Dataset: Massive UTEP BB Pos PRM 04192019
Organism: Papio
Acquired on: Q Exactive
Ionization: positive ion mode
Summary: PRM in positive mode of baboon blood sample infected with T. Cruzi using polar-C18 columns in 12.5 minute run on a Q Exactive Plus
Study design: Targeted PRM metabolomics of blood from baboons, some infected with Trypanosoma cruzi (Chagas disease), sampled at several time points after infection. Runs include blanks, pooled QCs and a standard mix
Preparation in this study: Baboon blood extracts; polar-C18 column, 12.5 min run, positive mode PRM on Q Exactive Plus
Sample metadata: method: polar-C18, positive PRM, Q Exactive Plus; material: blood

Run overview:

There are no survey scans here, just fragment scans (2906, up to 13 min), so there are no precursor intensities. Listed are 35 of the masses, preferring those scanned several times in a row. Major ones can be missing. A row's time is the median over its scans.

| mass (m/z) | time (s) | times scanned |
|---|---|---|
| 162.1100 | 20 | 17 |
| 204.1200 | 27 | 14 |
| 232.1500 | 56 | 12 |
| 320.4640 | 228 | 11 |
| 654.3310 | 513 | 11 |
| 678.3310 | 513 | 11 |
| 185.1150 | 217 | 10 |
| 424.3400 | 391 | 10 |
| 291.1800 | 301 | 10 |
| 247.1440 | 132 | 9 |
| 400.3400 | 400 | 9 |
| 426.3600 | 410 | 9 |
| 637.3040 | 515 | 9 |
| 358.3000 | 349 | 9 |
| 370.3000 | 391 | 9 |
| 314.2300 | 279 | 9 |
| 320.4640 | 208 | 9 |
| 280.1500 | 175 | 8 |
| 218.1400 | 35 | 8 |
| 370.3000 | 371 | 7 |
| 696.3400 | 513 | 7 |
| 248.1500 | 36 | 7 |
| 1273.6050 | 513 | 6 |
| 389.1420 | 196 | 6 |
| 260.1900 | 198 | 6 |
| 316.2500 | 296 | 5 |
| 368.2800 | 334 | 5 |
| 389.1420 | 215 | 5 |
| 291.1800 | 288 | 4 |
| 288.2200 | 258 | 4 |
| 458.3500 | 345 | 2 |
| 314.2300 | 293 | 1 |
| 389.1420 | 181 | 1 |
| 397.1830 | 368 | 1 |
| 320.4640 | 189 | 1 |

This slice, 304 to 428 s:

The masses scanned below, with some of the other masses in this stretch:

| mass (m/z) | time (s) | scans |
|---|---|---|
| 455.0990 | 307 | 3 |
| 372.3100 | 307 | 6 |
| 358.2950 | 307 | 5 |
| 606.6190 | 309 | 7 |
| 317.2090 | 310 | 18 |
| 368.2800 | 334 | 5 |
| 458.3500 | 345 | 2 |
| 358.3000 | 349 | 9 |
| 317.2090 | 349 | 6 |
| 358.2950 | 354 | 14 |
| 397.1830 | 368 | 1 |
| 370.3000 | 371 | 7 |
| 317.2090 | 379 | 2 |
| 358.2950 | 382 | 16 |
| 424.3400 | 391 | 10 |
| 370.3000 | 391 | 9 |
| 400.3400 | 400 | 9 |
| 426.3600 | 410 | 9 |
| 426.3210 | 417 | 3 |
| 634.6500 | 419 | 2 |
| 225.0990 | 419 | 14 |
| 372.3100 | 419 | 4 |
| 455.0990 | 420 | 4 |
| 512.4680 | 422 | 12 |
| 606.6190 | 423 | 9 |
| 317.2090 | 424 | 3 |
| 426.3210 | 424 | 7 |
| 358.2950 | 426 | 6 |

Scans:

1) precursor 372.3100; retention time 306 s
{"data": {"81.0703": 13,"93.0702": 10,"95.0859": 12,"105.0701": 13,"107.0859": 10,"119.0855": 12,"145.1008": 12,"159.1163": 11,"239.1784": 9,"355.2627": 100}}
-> Composition C21H42NO4+; not identified further. A better scan would help confirm this. Some main peaks are unassigned, so the spectrum may be mixed.

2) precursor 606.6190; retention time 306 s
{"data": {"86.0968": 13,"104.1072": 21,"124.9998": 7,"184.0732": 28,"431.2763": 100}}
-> Small ions: 104.1072 C5H14NO+, 86.0968 C5H12N+. Often a marker: 104.1072 (choline); isomers are possible.

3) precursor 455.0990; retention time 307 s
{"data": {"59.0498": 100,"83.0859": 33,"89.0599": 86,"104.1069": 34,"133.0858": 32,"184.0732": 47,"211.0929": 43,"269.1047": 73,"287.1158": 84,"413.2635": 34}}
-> Small ions: 104.1069 C5H14NO+, 89.0599 C4H9O2+, 83.0859 C6H11+, 59.0498 C3H7O+. Often a marker: 104.1069 (choline), 89.0599 (polyethylene glycol unit); isomers are possible.

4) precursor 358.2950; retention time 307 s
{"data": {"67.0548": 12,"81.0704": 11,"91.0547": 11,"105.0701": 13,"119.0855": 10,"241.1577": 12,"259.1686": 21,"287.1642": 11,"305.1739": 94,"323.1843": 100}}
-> Best ion formula, uncertain: C20H40NO4+. A better scan would help confirm this. Some main peaks are unassigned, so the spectrum may be mixed.

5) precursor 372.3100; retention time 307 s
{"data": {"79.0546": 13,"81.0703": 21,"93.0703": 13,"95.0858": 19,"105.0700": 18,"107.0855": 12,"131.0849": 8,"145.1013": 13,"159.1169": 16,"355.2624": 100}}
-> Composition C21H42NO4+; not identified further. A better scan would help confirm this. (p = 0.98).
Possible structures for C21H38O4 [M+NH4]+ (probability): Rioprostil, CCCCC(C)(O)CC=CC1C(O)CC(=O)C1CCCCCCCO: 11%; something else: 89%
Annotated peaks: m/z 79.0546 C6H7+; m/z 81.0703 C6H9+; m/z 93.0703 C7H9+; m/z 95.0858 C7H11+; m/z 105.0700 C8H9+; m/z 107.0855 C8H11+; m/z 131.0849 C10H11+; m/z 145.1013 C11H13+; m/z 159.1169 C12H15+

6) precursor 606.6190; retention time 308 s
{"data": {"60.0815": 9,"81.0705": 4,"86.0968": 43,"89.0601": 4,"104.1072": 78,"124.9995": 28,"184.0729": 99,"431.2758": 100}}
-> Small ions: 104.1072 C5H14NO+, 86.0968 C5H12N+, 60.0815 C3H10N+. Often a marker: 104.1072 (choline); isomers are possible.

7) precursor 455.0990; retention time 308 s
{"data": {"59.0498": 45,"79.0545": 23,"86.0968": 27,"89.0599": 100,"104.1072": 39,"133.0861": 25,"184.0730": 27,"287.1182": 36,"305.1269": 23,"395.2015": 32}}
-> Small ions: 104.1072 C5H14NO+, 89.0599 C4H9O2+, 86.0968 C5H12N+, 79.0545 C6H7+, 59.0498 C3H7O+. Often a marker: 104.1072 (choline), 89.0599 (polyethylene glycol unit); isomers are possible.

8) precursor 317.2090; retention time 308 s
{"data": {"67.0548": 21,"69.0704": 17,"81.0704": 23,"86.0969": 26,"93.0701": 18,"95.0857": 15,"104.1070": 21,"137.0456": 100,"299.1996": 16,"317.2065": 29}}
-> Mass differences fit H2O to 299.1996. Small ions: 104.1070 C5H14NO+, 95.0857 C7H11+, 93.0701 C7H9+, 86.0969 C5H12N+, 81.0704 C6H9+, 69.0704 C5H9+, 67.0548 C5H7+. Often a marker: 104.1070 (choline); isomers are possible.

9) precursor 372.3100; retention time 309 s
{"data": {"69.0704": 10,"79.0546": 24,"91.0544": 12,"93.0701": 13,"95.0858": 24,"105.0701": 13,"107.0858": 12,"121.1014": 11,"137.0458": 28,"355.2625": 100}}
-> Composition C21H42NO4+; not identified further. A better scan would help confirm this. (p = 0.98).
Possible structures for C21H38O4 [M+NH4]+ (probability): Rioprostil, CCCCC(C)(O)CC=CC1C(O)CC(=O)C1CCCCCCCO: 11%; something else: 89%
Annotated peaks: m/z 69.0704 C5H9+; m/z 79.0546 C6H7+; m/z 91.0544 C7H7+; m/z 93.0701 C7H9+; m/z 95.0858 C7H11+; m/z 105.0701 C8H9+; m/z 107.0858 C8H11+; m/z 121.1014 C9H13+

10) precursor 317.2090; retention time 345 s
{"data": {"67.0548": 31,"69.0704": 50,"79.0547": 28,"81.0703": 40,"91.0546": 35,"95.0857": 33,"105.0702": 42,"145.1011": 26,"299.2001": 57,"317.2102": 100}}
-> Best ion formula, uncertain: C20H29O3+. (p = 0.90).
Annotated peaks: m/z 67.0548 C5H7+; m/z 69.0704 C5H9+; m/z 79.0547 C6H7+; m/z 81.0703 C6H9+; m/z 91.0546 C7H7+; m/z 95.0857 C7H11+; m/z 105.0702 C8H9+; m/z 145.1011 C11H13+; m/z 299.2001 C20H27O2+ (loss of H2O); m/z 317.2102 C20H29O3+ (precursor)

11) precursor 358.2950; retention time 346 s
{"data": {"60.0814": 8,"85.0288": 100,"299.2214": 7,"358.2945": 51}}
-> [M+H]+ of CAR 13:0, C20H39NO4 (rule-based lipid annotation). The spectrum gives chain length, not branching or attachment site.
Annotated peaks: m/z 60.0814 C3H10N+; m/z 85.0288 C4H5O2+; m/z 299.2214 C17H31O4+ (loss of C3H9N); m/z 358.2945 C20H40NO4+ (precursor)

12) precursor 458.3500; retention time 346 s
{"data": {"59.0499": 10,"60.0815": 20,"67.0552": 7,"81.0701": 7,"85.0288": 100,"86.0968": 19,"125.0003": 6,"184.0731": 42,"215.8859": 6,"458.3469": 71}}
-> Lipid: CAR 18:1;O2 (C25H47NO6, [M+H]+).
Annotated peaks: m/z 59.0499 C3H7O+; m/z 60.0815 C3H10N+; m/z 67.0552 C5H7+; m/z 81.0701 C6H9+; m/z 85.0288 C4H5O2+; m/z 86.0968 C5H12N+; m/z 458.3469 C25H48NO6+ (precursor)

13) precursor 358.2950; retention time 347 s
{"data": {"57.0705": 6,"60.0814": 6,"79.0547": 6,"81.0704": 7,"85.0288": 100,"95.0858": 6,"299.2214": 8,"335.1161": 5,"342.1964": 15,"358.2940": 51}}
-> Level 3: CAR 13:0 | C20H39NO4 | [M+H]+.
Annotated peaks: m/z 57.0705 C4H9+; m/z 60.0814 C3H10N+; m/z 79.0547 C6H7+; m/z 81.0704 C6H9+; m/z 85.0288 C4H5O2+; m/z 95.0858 C7H11+; m/z 299.2214 C17H31O4+ (loss of C3H9N); m/z 358.2940 C20H40NO4+ (precursor)

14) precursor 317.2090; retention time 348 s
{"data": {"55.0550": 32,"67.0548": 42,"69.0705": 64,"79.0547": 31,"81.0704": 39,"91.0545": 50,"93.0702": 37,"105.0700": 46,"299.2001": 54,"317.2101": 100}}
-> Best ion formula, uncertain: C20H29O3+. (p = 0.86).
Annotated peaks: m/z 55.0550 C4H7+; m/z 67.0548 C5H7+; m/z 69.0705 C5H9+; m/z 79.0547 C6H7+; m/z 81.0704 C6H9+; m/z 91.0545 C7H7+; m/z 93.0702 C7H9+; m/z 105.0700 C8H9+; m/z 299.2001 C20H27O2+ (loss of H2O); m/z 317.2101 C20H29O3+ (precursor)

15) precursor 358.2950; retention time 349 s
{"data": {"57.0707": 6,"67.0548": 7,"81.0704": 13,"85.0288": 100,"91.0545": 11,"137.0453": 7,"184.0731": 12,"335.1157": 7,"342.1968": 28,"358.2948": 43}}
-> acylcarnitine; CAR 13:0; C20H39NO4; [M+H]+. The spectrum gives chain length, not branching or attachment site.
Annotated peaks: m/z 57.0707 C4H9+; m/z 67.0548 C5H7+; m/z 81.0704 C6H9+; m/z 85.0288 C4H5O2+; m/z 91.0545 C7H7+; m/z 358.2948 C20H40NO4+ (precursor)

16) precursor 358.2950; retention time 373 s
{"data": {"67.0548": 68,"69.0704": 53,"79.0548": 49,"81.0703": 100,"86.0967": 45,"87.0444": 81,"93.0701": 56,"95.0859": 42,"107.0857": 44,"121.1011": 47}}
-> Composition C20H40NO4+; not identified further. (p = 0.99).
Annotated peaks: m/z 67.0548 C5H7+; m/z 69.0704 C5H9+; m/z 79.0548 C6H7+; m/z 81.0703 C6H9+; m/z 87.0444 C4H7O2+; m/z 93.0701 C7H9+; m/z 95.0859 C7H11+; m/z 107.0857 C8H11+; m/z 121.1011 C9H13+

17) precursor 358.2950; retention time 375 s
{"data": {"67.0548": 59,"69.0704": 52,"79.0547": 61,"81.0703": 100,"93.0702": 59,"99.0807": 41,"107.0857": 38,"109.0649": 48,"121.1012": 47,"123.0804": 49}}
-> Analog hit: 14-hydroxy-14-(hydroxymethyl)-5,9-dimethyltetracyclo[11.2.1.0,.0,]hexadecane-5-carboxylic acid | CC1(C(=O)O)CCCC2(C)C3CCC4CC3(CCC12)CC4(O)CO | [M+NH4]+ | delta +4.0313 | +H4. Likely C20H36O4, observed as [M+NH4]+. The formula is firmer than the structure.
Annotated peaks: m/z 67.0548 C5H7+; m/z 69.0704 C5H9+; m/z 79.0547 C6H7+; m/z 81.0703 C6H9+; m/z 93.0702 C7H9+; m/z 99.0807 C6H11O+; m/z 107.0857 C8H11+; m/z 109.0649 C7H9O+; m/z 121.1012 C9H13+; m/z 123.0804 C8H11O+

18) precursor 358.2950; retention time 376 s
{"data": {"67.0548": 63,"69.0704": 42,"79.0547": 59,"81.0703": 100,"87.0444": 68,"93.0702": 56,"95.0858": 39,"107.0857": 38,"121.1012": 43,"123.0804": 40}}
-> Composition C20H40NO4+; not identified further. (p = 0.99).
Annotated peaks: m/z 67.0548 C5H7+; m/z 69.0704 C5H9+; m/z 79.0547 C6H7+; m/z 81.0703 C6H9+; m/z 87.0444 C4H7O2+; m/z 93.0702 C7H9+; m/z 95.0858 C7H11+; m/z 107.0857 C8H11+; m/z 121.1012 C9H13+; m/z 123.0804 C8H11O+

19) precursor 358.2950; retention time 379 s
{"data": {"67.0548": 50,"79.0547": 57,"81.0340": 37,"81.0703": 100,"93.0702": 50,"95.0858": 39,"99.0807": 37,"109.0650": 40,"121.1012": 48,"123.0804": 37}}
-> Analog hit: 14-hydroxy-14-(hydroxymethyl)-5,9-dimethyltetracyclo[11.2.1.0,.0,]hexadecane-5-carboxylic acid | CC1(C(=O)O)CCCC2(C)C3CCC4CC3(CCC12)CC4(O)CO | [M+NH4]+ | delta +4.0313 | +H4. Likely C20H36O4, observed as [M+NH4]+. The link is tentative.
Annotated peaks: m/z 67.0548 C5H7+; m/z 79.0547 C6H7+; m/z 81.0703 C6H9+; m/z 93.0702 C7H9+; m/z 95.0858 C7H11+; m/z 99.0807 C6H11O+; m/z 109.0650 C7H9O+; m/z 121.1012 C9H13+; m/z 123.0804 C8H11O+

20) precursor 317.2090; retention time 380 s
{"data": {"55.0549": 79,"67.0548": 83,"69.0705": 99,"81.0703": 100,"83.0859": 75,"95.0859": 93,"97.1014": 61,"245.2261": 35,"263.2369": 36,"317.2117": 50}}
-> Best ion formula, uncertain: C20H29O3+. (p = 0.59).
Annotated peaks: m/z 55.0549 C4H7+; m/z 67.0548 C5H7+; m/z 69.0705 C5H9+; m/z 81.0703 C6H9+; m/z 83.0859 C6H11+; m/z 95.0859 C7H11+; m/z 97.1014 C7H13+; m/z 245.2261 C18H29+ (loss of C2O3); m/z 317.2117 C20H29O3+ (precursor)

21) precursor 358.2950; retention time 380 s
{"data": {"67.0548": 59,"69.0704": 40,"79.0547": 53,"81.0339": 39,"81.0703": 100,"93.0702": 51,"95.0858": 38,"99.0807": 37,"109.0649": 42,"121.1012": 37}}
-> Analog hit: 14-hydroxy-14-(hydroxymethyl)-5,9-dimethyltetracyclo[11.2.1.0,.0,]hexadecane-5-carboxylic acid | CC1(C(=O)O)CCCC2(C)C3CCC4CC3(CCC12)CC4(O)CO | [M+NH4]+ | delta +4.0313 | +H4. That gives C20H36O4 ([M+NH4]+). The scaffold is a hypothesis.
Annotated peaks: m/z 67.0548 C5H7+; m/z 69.0704 C5H9+; m/z 79.0547 C6H7+; m/z 81.0703 C6H9+; m/z 93.0702 C7H9+; m/z 95.0858 C7H11+; m/z 99.0807 C6H11O+; m/z 109.0649 C7H9O+; m/z 121.1012 C9H13+

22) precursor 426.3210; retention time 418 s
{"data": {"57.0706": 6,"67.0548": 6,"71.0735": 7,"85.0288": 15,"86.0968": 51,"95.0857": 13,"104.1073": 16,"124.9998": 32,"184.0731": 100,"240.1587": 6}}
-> Small ions: 104.1073 C5H14NO+, 95.0857 C7H11+, 86.0968 C5H12N+, 85.0288 C4H5O2+, 67.0548 C5H7+, 57.0706 C4H9+. Often a marker: 104.1073 (choline); isomers are possible.

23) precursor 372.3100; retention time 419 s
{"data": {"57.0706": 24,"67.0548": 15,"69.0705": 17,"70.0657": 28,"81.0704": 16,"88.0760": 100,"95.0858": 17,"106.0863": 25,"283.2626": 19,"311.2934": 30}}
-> Best ion formula, uncertain: C21H42NO4+. (p = 0.77).
Annotated peaks: m/z 57.0706 C4H9+; m/z 67.0548 C5H7+; m/z 69.0705 C5H9+; m/z 81.0704 C6H9+; m/z 95.0858 C7H11+; m/z 283.2626 C18H35O2+ (loss of C3H7NO2); m/z 311.2934 C20H39O2+ (loss of CH3NO2)

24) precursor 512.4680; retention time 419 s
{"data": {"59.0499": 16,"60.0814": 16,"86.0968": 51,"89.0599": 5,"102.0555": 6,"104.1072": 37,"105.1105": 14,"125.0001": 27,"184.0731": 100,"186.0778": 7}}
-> Small ions: 104.1072 C5H14NO+, 102.0555 C4H8NO2+, 89.0599 C4H9O2+, 86.0968 C5H12N+, 60.0814 C3H10N+, 59.0499 C3H7O+. Often a marker: 104.1072 (choline); isomers are possible.

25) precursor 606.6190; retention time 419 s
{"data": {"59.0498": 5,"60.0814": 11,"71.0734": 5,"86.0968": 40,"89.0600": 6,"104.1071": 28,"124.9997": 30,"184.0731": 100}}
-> Small ions: 104.1071 C5H14NO+, 89.0600 C4H9O2+, 86.0968 C5H12N+, 60.0814 C3H10N+. Often a marker: 104.1071 (choline); isomers are possible.

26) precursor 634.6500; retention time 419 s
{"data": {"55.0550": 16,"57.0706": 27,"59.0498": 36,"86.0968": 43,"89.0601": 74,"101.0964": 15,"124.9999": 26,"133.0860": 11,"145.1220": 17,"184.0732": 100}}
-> Small ions: 89.0601 C4H9O2+, 86.0968 C5H12N+, 59.0498 C3H7O+, 57.0706 C4H9+, 55.0550 C4H7+. Often a marker: 89.0601 (polyethylene glycol unit); isomers are possible.

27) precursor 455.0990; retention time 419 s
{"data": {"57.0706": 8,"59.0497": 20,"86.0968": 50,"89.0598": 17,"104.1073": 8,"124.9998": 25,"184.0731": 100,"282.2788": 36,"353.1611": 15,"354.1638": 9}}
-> Small ions: 104.1073 C5H14NO+, 89.0598 C4H9O2+, 86.0968 C5H12N+, 59.0497 C3H7O+, 57.0706 C4H9+. Often a marker: 89.0598 (polyethylene glycol unit); isomers are possible.

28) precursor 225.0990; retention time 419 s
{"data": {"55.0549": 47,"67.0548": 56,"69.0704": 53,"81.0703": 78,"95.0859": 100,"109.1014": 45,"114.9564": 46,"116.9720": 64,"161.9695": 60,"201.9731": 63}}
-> Reads as inorganic or metal-containing ion. A better scan would help confirm this. (p = 0.78)

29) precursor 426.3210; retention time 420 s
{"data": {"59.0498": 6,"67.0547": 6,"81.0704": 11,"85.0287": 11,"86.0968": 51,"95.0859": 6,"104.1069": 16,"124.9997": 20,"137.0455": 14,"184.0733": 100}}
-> Small ions: 104.1069 C5H14NO+, 95.0859 C7H11+, 86.0968 C5H12N+, 85.0287 C4H5O2+, 81.0704 C6H9+, 67.0547 C5H7+, 59.0498 C3H7O+. Often a marker: 104.1069 (choline); isomers are possible.

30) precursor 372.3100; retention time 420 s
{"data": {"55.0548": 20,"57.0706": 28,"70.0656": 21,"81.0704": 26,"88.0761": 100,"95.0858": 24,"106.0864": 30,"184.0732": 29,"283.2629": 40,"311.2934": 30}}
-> Best ion formula, uncertain: C21H42NO4+. (p = 0.77).
Annotated peaks: m/z 55.0548 C4H7+; m/z 57.0706 C4H9+; m/z 81.0704 C6H9+; m/z 95.0858 C7H11+; m/z 283.2629 C18H35O2+ (loss of C3H7NO2); m/z 311.2934 C20H39O2+ (loss of CH3NO2)

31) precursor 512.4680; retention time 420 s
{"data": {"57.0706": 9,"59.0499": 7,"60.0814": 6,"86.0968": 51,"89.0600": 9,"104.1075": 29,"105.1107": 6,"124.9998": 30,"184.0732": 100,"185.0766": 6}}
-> Small ions: 104.1075 C5H14NO+, 89.0600 C4H9O2+, 86.0968 C5H12N+, 60.0814 C3H10N+, 59.0499 C3H7O+, 57.0706 C4H9+. Often a marker: 104.1075 (choline); isomers are possible.

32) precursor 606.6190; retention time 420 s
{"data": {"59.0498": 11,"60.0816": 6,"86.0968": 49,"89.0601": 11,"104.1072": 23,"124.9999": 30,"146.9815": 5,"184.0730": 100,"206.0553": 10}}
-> Small ions: 104.1072 C5H14NO+, 89.0601 C4H9O2+, 86.0968 C5H12N+, 60.0816 C3H10N+, 59.0498 C3H7O+. Often a marker: 104.1072 (choline); isomers are possible.

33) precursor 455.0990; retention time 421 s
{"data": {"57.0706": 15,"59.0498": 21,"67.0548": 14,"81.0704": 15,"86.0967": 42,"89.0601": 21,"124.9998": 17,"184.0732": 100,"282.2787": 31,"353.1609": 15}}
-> Small ions: 89.0601 C4H9O2+, 86.0967 C5H12N+, 81.0704 C6H9+, 67.0548 C5H7+, 59.0498 C3H7O+, 57.0706 C4H9+. Often a marker: 89.0601 (polyethylene glycol unit); isomers are possible.

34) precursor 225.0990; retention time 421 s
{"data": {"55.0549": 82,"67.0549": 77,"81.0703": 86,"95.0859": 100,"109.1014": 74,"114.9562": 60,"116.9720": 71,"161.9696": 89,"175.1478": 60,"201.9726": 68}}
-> Reads as inorganic or metal-containing ion. A better scan would help confirm this. (p = 0.78)

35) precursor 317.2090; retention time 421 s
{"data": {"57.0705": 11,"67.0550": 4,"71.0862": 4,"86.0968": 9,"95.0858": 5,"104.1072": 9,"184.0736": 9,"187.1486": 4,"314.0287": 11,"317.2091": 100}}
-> Small ions: 104.1072 C5H14NO+, 95.0858 C7H11+, 86.0968 C5H12N+, 71.0862 C5H11+, 67.0550 C5H7+, 57.0705 C4H9+. Often a marker: 104.1072 (choline); isomers are possible.

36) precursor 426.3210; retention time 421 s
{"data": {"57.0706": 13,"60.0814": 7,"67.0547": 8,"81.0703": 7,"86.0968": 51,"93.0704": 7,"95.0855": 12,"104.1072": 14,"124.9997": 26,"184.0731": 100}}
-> Small ions: 104.1072 C5H14NO+, 93.0704 C7H9+, 86.0968 C5H12N+, 81.0703 C6H9+, 67.0547 C5H7+, 60.0814 C3H10N+, 57.0706 C4H9+.

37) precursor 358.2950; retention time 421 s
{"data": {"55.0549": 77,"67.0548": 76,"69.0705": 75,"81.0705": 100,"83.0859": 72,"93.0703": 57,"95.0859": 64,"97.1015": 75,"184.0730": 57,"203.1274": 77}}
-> Ranked ion formulas (unconfirmed): C20H40NO4+ 0.74. Assuming C20H40NO4+: peaks explained: 203.1274 C10H19O4+, 97.1015 C7H13+, 95.0859 C7H11+, 93.0703 C7H9+, 83.0859 C6H11+, 81.0705 C6H9+, 69.0705 C5H9+, 67.0548 C5H7+, 55.0549 C4H7+.

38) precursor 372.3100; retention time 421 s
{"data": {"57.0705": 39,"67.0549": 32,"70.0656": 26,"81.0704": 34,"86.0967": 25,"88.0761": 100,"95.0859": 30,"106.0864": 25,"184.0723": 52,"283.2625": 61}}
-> Small ions: 106.0864 C4H12NO2+, 95.0859 C7H11+, 88.0761 C4H10NO+, 86.0967 C5H12N+, 81.0704 C6H9+, 70.0656 C4H8N+, 67.0549 C5H7+, 57.0705 C4H9+. Often a marker: 70.0656 (proline immonium); isomers are possible.

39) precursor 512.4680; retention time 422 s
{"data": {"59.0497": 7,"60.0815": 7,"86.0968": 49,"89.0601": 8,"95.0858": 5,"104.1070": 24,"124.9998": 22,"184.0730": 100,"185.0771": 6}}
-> Small ions: 104.1070 C5H14NO+, 89.0601 C4H9O2+, 86.0968 C5H12N+, 60.0815 C3H10N+, 59.0497 C3H7O+. Often a marker: 104.1070 (choline); isomers are possible.

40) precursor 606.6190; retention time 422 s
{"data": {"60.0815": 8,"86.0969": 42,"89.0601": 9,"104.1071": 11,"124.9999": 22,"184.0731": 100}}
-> Small ions: 104.1071 C5H14NO+, 89.0601 C4H9O2+, 86.0969 C5H12N+, 60.0815 C3H10N+.

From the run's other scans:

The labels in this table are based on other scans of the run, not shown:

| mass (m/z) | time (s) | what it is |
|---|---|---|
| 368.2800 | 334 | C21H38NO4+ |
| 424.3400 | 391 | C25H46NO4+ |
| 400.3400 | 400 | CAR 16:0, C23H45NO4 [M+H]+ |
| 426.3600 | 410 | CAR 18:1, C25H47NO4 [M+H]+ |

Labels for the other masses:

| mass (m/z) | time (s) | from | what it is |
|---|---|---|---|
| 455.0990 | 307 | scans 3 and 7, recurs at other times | not assigned (perhaps background, or a peak's tail) |
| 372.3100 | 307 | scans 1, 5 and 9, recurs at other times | probably C21H42NO4+ (the spectrum may be mixed) (perhaps background, or a peak's tail) |
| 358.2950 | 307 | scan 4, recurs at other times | tentatively C20H40NO4+ (the spectrum may be mixed) (perhaps background, or a peak's tail) |
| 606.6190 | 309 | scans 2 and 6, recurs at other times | not assigned (perhaps background, or a peak's tail) |
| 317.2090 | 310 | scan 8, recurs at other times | not assigned (perhaps background, or a peak's tail) |
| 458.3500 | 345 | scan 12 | CAR 18:1;O2, C25H47NO6 [M+H]+ |
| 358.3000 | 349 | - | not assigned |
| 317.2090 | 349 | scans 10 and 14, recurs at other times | tentatively C20H29O3+ (perhaps background, or a peak's tail) |
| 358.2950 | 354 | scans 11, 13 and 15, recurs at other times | CAR 13:0, C20H39NO4 [M+H]+ (perhaps background, or a peak's tail) |
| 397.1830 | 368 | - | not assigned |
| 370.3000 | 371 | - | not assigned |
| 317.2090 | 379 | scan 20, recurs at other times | tentatively C20H29O3+ (perhaps background, or a peak's tail) |
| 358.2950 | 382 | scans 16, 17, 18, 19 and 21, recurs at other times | probably C20H36O4 [M+NH4]+ (perhaps background, or a peak's tail) |
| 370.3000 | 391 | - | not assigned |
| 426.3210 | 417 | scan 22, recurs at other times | not assigned (perhaps background, or a peak's tail) |
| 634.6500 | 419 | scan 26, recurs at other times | not assigned (perhaps background, or a peak's tail) |
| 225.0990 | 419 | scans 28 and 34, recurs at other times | probably an inorganic or metal-containing ion (perhaps background, or a peak's tail) |
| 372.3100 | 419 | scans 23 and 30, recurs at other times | tentatively C21H42NO4+ (perhaps background, or a peak's tail) |
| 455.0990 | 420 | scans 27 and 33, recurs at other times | not assigned (perhaps background, or a peak's tail) |
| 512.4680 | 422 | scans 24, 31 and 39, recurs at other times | not assigned (perhaps background, or a peak's tail) |
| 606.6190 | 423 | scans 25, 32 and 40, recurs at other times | not assigned (perhaps background, or a peak's tail) |
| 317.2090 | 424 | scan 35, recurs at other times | not assigned (perhaps background, or a peak's tail) |
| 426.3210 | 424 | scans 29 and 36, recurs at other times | not assigned (perhaps background, or a peak's tail) |
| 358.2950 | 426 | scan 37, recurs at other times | not assigned (perhaps background, or a peak's tail) |